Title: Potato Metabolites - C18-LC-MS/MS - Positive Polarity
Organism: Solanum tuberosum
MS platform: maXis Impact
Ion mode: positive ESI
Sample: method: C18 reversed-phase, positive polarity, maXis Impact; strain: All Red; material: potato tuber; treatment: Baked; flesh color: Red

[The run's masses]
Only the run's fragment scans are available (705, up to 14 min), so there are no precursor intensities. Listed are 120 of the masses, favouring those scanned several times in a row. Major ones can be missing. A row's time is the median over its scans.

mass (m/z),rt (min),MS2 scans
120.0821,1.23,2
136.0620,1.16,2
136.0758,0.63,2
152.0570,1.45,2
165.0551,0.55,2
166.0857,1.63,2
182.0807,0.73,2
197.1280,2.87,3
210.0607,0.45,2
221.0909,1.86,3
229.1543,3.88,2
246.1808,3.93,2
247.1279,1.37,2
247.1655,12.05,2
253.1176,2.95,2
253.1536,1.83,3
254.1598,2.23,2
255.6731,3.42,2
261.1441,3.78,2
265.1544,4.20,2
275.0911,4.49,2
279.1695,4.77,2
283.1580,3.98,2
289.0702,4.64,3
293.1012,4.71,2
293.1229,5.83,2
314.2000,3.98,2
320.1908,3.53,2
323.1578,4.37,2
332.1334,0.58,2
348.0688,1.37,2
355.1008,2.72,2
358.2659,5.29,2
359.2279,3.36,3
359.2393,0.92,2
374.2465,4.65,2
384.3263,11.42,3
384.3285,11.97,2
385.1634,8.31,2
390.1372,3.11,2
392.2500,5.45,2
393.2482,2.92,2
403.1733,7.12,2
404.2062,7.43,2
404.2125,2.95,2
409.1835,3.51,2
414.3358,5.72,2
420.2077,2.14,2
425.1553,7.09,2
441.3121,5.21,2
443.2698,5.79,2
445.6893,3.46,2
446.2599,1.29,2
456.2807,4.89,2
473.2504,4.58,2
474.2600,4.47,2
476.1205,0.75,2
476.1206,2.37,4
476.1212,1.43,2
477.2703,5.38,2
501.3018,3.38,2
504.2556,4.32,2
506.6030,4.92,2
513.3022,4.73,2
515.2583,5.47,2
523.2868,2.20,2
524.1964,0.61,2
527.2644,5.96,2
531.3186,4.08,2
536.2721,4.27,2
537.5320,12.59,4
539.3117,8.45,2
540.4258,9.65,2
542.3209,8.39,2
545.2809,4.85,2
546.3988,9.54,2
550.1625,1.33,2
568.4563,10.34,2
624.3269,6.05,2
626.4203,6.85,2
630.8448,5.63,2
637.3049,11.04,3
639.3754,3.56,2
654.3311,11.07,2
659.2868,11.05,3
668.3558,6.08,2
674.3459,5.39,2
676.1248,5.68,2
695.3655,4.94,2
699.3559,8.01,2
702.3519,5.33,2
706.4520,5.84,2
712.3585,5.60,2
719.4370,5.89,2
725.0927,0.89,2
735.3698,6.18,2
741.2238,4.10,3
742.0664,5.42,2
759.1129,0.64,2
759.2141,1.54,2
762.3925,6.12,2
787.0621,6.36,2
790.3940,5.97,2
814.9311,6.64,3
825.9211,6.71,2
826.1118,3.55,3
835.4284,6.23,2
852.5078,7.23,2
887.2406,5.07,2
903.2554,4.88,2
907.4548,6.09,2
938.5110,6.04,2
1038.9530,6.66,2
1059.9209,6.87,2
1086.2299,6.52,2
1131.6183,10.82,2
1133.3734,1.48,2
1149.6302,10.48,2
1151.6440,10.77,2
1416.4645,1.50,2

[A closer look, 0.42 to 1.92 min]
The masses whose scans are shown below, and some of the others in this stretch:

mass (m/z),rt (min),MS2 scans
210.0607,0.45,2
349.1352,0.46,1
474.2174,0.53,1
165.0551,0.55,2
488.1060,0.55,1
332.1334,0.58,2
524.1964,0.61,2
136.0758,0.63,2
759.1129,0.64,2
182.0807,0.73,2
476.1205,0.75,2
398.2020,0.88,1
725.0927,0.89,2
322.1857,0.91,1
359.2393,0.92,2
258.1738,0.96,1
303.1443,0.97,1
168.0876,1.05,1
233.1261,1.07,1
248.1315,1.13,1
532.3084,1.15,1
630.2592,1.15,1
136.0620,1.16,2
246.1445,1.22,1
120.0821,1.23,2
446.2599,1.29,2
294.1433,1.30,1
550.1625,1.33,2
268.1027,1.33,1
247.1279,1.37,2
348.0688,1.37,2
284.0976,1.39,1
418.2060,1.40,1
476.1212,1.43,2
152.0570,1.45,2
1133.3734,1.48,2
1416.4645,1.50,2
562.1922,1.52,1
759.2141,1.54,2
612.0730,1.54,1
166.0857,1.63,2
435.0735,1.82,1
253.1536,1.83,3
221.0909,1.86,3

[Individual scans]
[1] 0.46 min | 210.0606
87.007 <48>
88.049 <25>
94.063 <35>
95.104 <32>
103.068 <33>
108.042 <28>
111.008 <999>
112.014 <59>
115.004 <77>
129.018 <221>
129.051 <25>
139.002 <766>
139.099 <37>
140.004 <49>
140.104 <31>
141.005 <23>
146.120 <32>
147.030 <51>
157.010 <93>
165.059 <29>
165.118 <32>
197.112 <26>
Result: [M+NH4]+ of C6H8O7, probably Citric acid, O=C(O)CC(O)(CC(=O)O)C(=O)O. Class: Carboxylic acids and derivatives.
Candidates for C6H8O7 [M+NH4]+, with the chance of each: 78% Citric acid, O=C(O)CC(O)(CC(=O)O)C(=O)O | 22% something else
Assigned peaks: 87.007: C3H3O3+ | 111.008: C5H3O3+ | 129.018: C5H5O4+ | 147.030: C5H7O5+

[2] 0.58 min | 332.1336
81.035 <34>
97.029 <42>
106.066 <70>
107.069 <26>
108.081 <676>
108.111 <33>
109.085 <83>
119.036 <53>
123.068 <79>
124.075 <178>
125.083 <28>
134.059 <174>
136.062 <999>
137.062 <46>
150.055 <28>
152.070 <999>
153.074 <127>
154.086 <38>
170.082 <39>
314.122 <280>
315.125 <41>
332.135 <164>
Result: Composition C14H22NO8+; not identified further.
Assigned peaks: 97.029: C5H5O2+ | 106.066: C7H8N+ | 108.081: C7H10N+ | 124.075: C7H10NO+ | 134.059: C8H8NO+ | 152.070: C8H10NO2+ | 314.122: C14H20NO7+ | 332.135: C14H22NO8+ (precursor)

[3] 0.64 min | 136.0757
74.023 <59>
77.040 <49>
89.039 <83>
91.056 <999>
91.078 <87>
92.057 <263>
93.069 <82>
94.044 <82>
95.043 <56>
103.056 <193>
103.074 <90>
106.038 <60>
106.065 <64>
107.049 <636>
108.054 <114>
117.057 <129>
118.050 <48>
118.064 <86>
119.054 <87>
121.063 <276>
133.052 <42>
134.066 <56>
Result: Composition C8H10NO+; not identified further. This scan alone may not settle the call.

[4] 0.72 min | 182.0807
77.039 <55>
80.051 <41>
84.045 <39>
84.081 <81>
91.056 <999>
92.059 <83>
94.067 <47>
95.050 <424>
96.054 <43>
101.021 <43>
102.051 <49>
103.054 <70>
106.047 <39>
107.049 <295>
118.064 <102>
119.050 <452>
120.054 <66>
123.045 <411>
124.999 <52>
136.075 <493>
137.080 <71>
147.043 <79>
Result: [M+H]+ of C9H11NO3, probably Tyrosine, NC(Cc1ccc(O)cc1)C(=O)O.
Candidates for C9H11NO3 [M+H]+, with the chance of each: 86% Tyrosine, NC(Cc1ccc(O)cc1)C(=O)O | 14% something else
Assigned peaks: 77.039: C6H5+ phenyl | 84.081: C5H10N+ | 95.050: C6H7O+ | 103.054: C8H7+ | 107.049: C7H7O+ hydroxybenzyl | 118.064: C8H8N+ | 119.050: C8H7O+ | 123.045: C7H7O2+ | 136.075: C8H10NO+ tyrosine immonium | 147.043: C9H7O2+

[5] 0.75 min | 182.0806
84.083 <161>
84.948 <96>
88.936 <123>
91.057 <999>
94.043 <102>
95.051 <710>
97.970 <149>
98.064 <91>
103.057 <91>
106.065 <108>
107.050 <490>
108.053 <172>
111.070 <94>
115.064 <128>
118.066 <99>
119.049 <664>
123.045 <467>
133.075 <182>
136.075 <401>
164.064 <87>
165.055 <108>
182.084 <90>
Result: Composition C9H12NO3+; not identified further. This scan alone may not settle the call. Some main peaks are unassigned, so the spectrum may be mixed.

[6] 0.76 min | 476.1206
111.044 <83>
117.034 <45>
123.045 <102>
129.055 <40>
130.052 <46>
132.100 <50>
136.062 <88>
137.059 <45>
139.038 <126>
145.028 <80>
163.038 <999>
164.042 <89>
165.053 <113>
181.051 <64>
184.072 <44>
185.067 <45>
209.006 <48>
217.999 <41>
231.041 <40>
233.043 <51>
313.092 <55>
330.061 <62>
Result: Composition C19H26NO11S+; not identified further. This scan alone may not settle the call.
Assigned peaks: 111.044: C6H7O2+ | 117.034: C8H5O+ | 137.059: C8H9O2+ | 139.038: C7H7O3+ | 145.028: C9H5O2+ | 163.038: C9H7O3+ | 313.092: C14H17O8+ | 330.061: C16H12NO7+

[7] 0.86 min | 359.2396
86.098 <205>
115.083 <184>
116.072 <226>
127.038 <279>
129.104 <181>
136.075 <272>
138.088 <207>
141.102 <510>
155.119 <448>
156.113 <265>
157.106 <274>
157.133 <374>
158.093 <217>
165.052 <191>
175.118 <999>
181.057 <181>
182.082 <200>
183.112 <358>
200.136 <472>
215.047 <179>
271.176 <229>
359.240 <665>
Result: Best ion formula, uncertain: C15H31N6O4+.
Candidates for C15H30N6O4 [M+H]+, with the chance of each: 15% leucylalanylarginine, CC(C)CC(N)C(=O)NC(C)C(=O)NC(CCCN=C(N)N)C(=O)O | 13% alanylleucylarginine, CC(C)CC(NC(=O)C(C)N)C(=O)NC(CCCN=C(N)N)C(=O)O | 8% alanylisoleucylarginine, CCC(C)C(NC(=O)C(C)N)C(=O)NC(CCCN=C(N)N)C(=O)O | 64% something else
Assigned peaks: 127.038: C6H7O3+ | 136.075: C8H10NO+ | 138.088: C3H12N3O3+ | 141.102: C7H13N2O+ | 156.113: C7H14N3O+ | 157.133: C8H17N2O+ | 158.093: C6H12N3O2+ | 175.118: C6H15N4O2+ | 182.082: C9H12NO3+ | 183.112: C9H15N2O2+ | 271.176: C12H23N4O3+ | 359.240: C15H31N6O4+ (precursor)

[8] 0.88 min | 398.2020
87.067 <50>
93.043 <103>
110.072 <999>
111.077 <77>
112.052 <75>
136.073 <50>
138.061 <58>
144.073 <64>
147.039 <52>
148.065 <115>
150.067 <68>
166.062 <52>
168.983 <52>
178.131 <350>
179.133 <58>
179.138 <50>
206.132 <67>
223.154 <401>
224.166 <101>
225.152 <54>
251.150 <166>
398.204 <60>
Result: Likely formula C17H27N5O6 ([M+H]+, ion C17H28N5O6+).
Candidates for C17H27N5O6 [M+H]+, with the chance of each: 14% CC(C)CC(N)C(=O)NC(Cc1cnc[nH]1)C(=O)NC(CCC(=O)O)C(=O)O | 10% CCC(C)C(NC(=O)C(N)Cc1cnc[nH]1)C(=O)NC(CCC(=O)O)C(=O)O | 6% CCC(C)C(NC(=O)C(CCC(=O)O)NC(=O)C(N)Cc1cnc[nH]1)C(=O)O | 3% CCC(C)C(NC(=O)C(N)Cc1cnc[nH]1)C(=O)NC(CC(=O)O)C(=O)OC (in silico) | 67% something else
Assigned peaks: 93.043: C5H5N2+ | 110.072: C5H8N3+ | 147.039: C4H7N2O4+ | 179.138: C7H19N2O3+ | 398.204: C17H28N5O6+ (precursor)

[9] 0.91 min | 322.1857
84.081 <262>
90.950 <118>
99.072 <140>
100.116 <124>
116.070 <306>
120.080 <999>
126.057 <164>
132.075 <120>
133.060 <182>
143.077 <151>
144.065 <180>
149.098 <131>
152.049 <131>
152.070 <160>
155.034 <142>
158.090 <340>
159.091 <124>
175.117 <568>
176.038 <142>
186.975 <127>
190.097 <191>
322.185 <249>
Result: Small ions: 144.065 C6H10NO3+, 116.070 C5H10NO2+, 84.081 C5H10N+.

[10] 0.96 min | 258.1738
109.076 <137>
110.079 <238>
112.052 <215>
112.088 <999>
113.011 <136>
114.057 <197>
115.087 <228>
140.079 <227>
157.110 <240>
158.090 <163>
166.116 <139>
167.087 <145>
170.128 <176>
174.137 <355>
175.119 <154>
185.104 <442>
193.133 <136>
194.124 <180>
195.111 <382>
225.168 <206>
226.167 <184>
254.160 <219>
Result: Small ions: 109.076 C6H9N2+.

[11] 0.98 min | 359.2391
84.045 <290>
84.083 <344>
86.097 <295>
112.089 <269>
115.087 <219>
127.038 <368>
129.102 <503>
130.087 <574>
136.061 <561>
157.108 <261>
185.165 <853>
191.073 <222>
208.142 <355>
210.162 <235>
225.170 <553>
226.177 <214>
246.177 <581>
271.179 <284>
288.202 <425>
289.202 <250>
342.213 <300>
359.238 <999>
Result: Mass differences fit NH3 to 342.213. Small ions: 130.087 C6H12NO2+, 115.087 C5H11N2O+, 86.097 C5H12N+, 84.045 C4H6NO+.

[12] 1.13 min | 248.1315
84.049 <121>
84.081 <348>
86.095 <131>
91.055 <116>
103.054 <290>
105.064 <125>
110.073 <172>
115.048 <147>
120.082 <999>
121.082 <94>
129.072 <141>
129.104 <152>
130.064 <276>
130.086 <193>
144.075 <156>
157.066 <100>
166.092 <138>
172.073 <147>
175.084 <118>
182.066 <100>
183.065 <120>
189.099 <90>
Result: Small ions: 86.095 C5H12N+, 84.081 C5H10N+. Ranked ion formulas (unconfirmed): C11H22NO3S+, score 0.22.

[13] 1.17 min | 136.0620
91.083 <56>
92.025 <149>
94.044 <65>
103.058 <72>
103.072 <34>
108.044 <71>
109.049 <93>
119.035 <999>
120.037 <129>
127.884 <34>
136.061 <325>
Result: Composition C5H6N5+; not identified further. Class: Imidazopyrimidines. This scan alone may not settle the call.
Assigned peaks: 92.025: C4H2N3+ | 119.035: C5H3N4+ | 136.061: C5H6N5+ (precursor)

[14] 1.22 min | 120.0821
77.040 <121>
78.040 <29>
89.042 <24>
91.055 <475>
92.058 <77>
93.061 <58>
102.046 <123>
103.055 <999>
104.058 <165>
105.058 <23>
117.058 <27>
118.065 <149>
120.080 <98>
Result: Mass differences fit NH3 to 103.055. Small ions: 118.065 C8H8N+, 103.055 C8H7+.

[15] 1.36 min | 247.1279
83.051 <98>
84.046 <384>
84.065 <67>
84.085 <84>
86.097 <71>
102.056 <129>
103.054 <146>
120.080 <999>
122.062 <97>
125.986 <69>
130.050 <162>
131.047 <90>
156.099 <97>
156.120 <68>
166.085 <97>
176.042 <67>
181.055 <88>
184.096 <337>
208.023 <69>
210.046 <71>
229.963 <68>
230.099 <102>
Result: Best ion formula, uncertain: C10H19N2O5+. This scan alone may not settle the call.
Candidates for C10H18N2O5 [M+H]+, with the chance of each: 4% 2-amino-5-[[(1S)-1-carboxybutyl]amino]-5-oxopentanoic acid, CCCC(NC(=O)CCC(N)C(=O)O)C(=O)O | 4% 2,6-diamino-7-methyl-5-oxononanedioic acid, CC(CC(=O)O)C(N)C(=O)CCC(N)C(=O)O | 3% gamma-glutamylvaline, CC(C)C(NC(=O)CCC(N)C(=O)O)C(=O)O | 89% something else
Assigned peaks: 86.097: C5H12N+ | 102.056: C4H8NO2+ | 103.054: C8H7+ | 130.050: C5H8NO3+ | 166.085: C9H12NO2+ | 184.096: C9H14NO3+

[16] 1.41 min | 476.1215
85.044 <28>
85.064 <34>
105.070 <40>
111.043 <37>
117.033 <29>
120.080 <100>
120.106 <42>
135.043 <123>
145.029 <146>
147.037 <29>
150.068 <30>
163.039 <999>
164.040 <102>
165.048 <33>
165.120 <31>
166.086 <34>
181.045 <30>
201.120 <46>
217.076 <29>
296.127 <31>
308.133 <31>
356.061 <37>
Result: Likely formula C19H25NO11S ([M+H]+, ion C19H26NO11S+).
Assigned peaks: 135.043: C8H7O2+ | 145.029: C9H5O2+ | 163.039: C9H7O3+

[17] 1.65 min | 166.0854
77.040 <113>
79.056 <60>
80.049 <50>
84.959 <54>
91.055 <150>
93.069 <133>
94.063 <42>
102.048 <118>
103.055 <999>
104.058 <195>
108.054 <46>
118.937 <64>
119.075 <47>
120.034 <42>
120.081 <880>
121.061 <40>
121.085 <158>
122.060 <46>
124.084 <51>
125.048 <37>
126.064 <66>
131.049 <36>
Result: Tentatively Phenylalanine, NC(Cc1ccccc1)C(=O)O (C9H11NO2, [M+H]+). This scan alone may not settle the call.
Candidates for C9H11NO2 [M+H]+, with the chance of each: 67% Phenylalanine, NC(Cc1ccccc1)C(=O)O | 33% something else
Assigned peaks: 77.040: C6H5+ | 80.049: C5H6N+ | 93.069: C7H9+ | 103.055: C8H7+ | 122.060: C7H8NO+

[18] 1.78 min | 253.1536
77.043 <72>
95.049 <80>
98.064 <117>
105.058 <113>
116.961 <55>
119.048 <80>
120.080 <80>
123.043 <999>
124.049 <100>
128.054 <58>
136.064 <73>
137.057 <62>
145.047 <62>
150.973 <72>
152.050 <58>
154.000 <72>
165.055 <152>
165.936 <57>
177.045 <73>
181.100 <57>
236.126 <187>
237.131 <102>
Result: Best ion formula, uncertain: C13H21N2O3+.
Assigned peaks: 95.049: C6H7O+ | 105.058: C7H7N+• | 123.043: C7H7O2+ | 165.055: C9H9O3+ | 236.126: C13H18NO3+

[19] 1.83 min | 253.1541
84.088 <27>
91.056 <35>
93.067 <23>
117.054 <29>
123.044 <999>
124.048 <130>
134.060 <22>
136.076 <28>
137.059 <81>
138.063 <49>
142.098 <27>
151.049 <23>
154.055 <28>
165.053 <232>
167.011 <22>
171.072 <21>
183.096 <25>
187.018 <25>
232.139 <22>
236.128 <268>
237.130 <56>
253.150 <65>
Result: [M+H]+ of C13H20N2O3, probably N-(4-aminobutyl)-3-(3,4-dihydroxyphenyl)propanimidic acid, NCCCCNC(=O)CCc1ccc(O)c(O)c1. Class: Phenols.
Candidates for C13H20N2O3 [M+H]+, with the chance of each: 70% N-(4-aminobutyl)-3-(3,4-dihydroxyphenyl)propanimidic acid, NCCCCNC(=O)CCc1ccc(O)c(O)c1 | 30% something else
Assigned peaks: 123.044: C7H7O2+ | 137.059: C8H9O2+ | 165.053: C9H9O3+ | 236.128: C13H18NO3+

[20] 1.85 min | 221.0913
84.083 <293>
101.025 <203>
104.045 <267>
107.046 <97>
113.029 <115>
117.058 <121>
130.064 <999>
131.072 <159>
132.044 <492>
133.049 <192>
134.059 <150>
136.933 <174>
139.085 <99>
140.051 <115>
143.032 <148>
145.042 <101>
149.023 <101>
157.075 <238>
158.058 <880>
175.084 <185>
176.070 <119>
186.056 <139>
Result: Best ion formula, uncertain: C11H13N2O3+.
Candidates for C11H12N2O3 [M+H]+, with the chance of each: 7% 2-hydroxy-tryptophan, NC(Cc1c(O)[nH]c2ccccc12)C(=O)O | 5% Oxindolylalanine, NC(CC1C(=O)Nc2ccccc21)C(=O)O | 88% something else
Assigned peaks: 107.046: C2H7N2O3+ | 117.058: C8H7N+• | 130.064: C9H8N+ | 131.072: C9H9N+• | 132.044: C8H6NO+ | 134.059: C8H8NO+ | 149.023: C8H5O3+ | 157.075: C10H9N2+ | 176.070: C10H10NO2+

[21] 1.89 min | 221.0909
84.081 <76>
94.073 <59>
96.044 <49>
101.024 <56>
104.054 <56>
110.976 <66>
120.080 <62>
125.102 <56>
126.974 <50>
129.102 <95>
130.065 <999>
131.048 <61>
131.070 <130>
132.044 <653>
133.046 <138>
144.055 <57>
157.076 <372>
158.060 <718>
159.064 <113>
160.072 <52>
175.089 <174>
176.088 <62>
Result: Tentatively Oxindolylalanine, NC(CC1C(=O)Nc2ccccc21)C(=O)O (C11H12N2O3, [M+H]+).
Candidates for C11H12N2O3 [M+H]+, with the chance of each: 53% Oxindolylalanine, NC(CC1C(=O)Nc2ccccc21)C(=O)O | 3% 2-amino-3-(3-hydroxyindol-3-yl)propanoic acid, NC(CC1(O)C=Nc2ccccc21)C(=O)O | 3% NC1CC2(O)C(O)c3ccccc3N2C1=O (in silico) | 41% something else
Assigned peaks: 84.081: C5H10N+ | 96.044: C5H6NO+ | 101.024: C4H5O3+ | 130.065: C9H8N+ | 131.048: C9H7O+ | 132.044: C8H6NO+ | 157.076: C10H9N2+ | 158.060: C10H8NO+

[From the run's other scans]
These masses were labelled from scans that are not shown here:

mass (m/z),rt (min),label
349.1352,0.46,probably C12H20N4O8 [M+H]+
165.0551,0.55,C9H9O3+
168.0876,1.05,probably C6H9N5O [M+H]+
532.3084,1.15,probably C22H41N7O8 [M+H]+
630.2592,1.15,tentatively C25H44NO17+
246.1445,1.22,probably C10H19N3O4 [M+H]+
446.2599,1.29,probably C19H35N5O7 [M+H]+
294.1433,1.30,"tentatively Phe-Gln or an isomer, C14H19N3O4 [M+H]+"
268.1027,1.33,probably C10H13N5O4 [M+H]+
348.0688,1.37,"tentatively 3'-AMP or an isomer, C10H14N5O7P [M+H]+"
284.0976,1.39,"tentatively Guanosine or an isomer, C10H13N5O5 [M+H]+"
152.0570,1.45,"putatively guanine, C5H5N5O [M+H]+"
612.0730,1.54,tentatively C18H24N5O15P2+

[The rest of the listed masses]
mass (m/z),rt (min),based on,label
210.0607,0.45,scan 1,"likely Citric acid, C6H8O7 [M+NH4]+"
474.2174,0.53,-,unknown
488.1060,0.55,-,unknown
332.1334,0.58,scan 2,C14H22NO8+
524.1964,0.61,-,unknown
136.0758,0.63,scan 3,probably C8H10NO+
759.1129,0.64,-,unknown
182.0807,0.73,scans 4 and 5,"likely Tyrosine, C9H11NO3 [M+H]+"
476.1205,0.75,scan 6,probably C19H26NO11S+
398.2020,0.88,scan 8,probably C17H27N5O6 [M+H]+
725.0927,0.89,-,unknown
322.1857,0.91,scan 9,unknown
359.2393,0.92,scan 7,tentatively C15H31N6O4+
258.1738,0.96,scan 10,unknown
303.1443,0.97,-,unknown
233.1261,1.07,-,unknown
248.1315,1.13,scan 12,unknown
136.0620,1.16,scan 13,probably C5H6N5+
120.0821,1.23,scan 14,unknown
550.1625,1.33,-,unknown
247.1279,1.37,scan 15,tentatively C10H19N2O5+
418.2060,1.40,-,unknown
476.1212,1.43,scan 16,probably C19H25NO11S [M+H]+
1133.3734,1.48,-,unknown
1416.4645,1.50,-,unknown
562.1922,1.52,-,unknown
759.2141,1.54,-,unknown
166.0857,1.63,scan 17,"tentatively Phenylalanine, C9H11NO2 [M+H]+"
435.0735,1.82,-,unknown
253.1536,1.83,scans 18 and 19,"likely N-(4-aminobutyl)-3-(3,4-dihydroxyphenyl)propanimidic acid, C13H20N2O3 [M+H]+"
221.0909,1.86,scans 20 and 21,"tentatively Oxindolylalanine, C11H12N2O3 [M+H]+"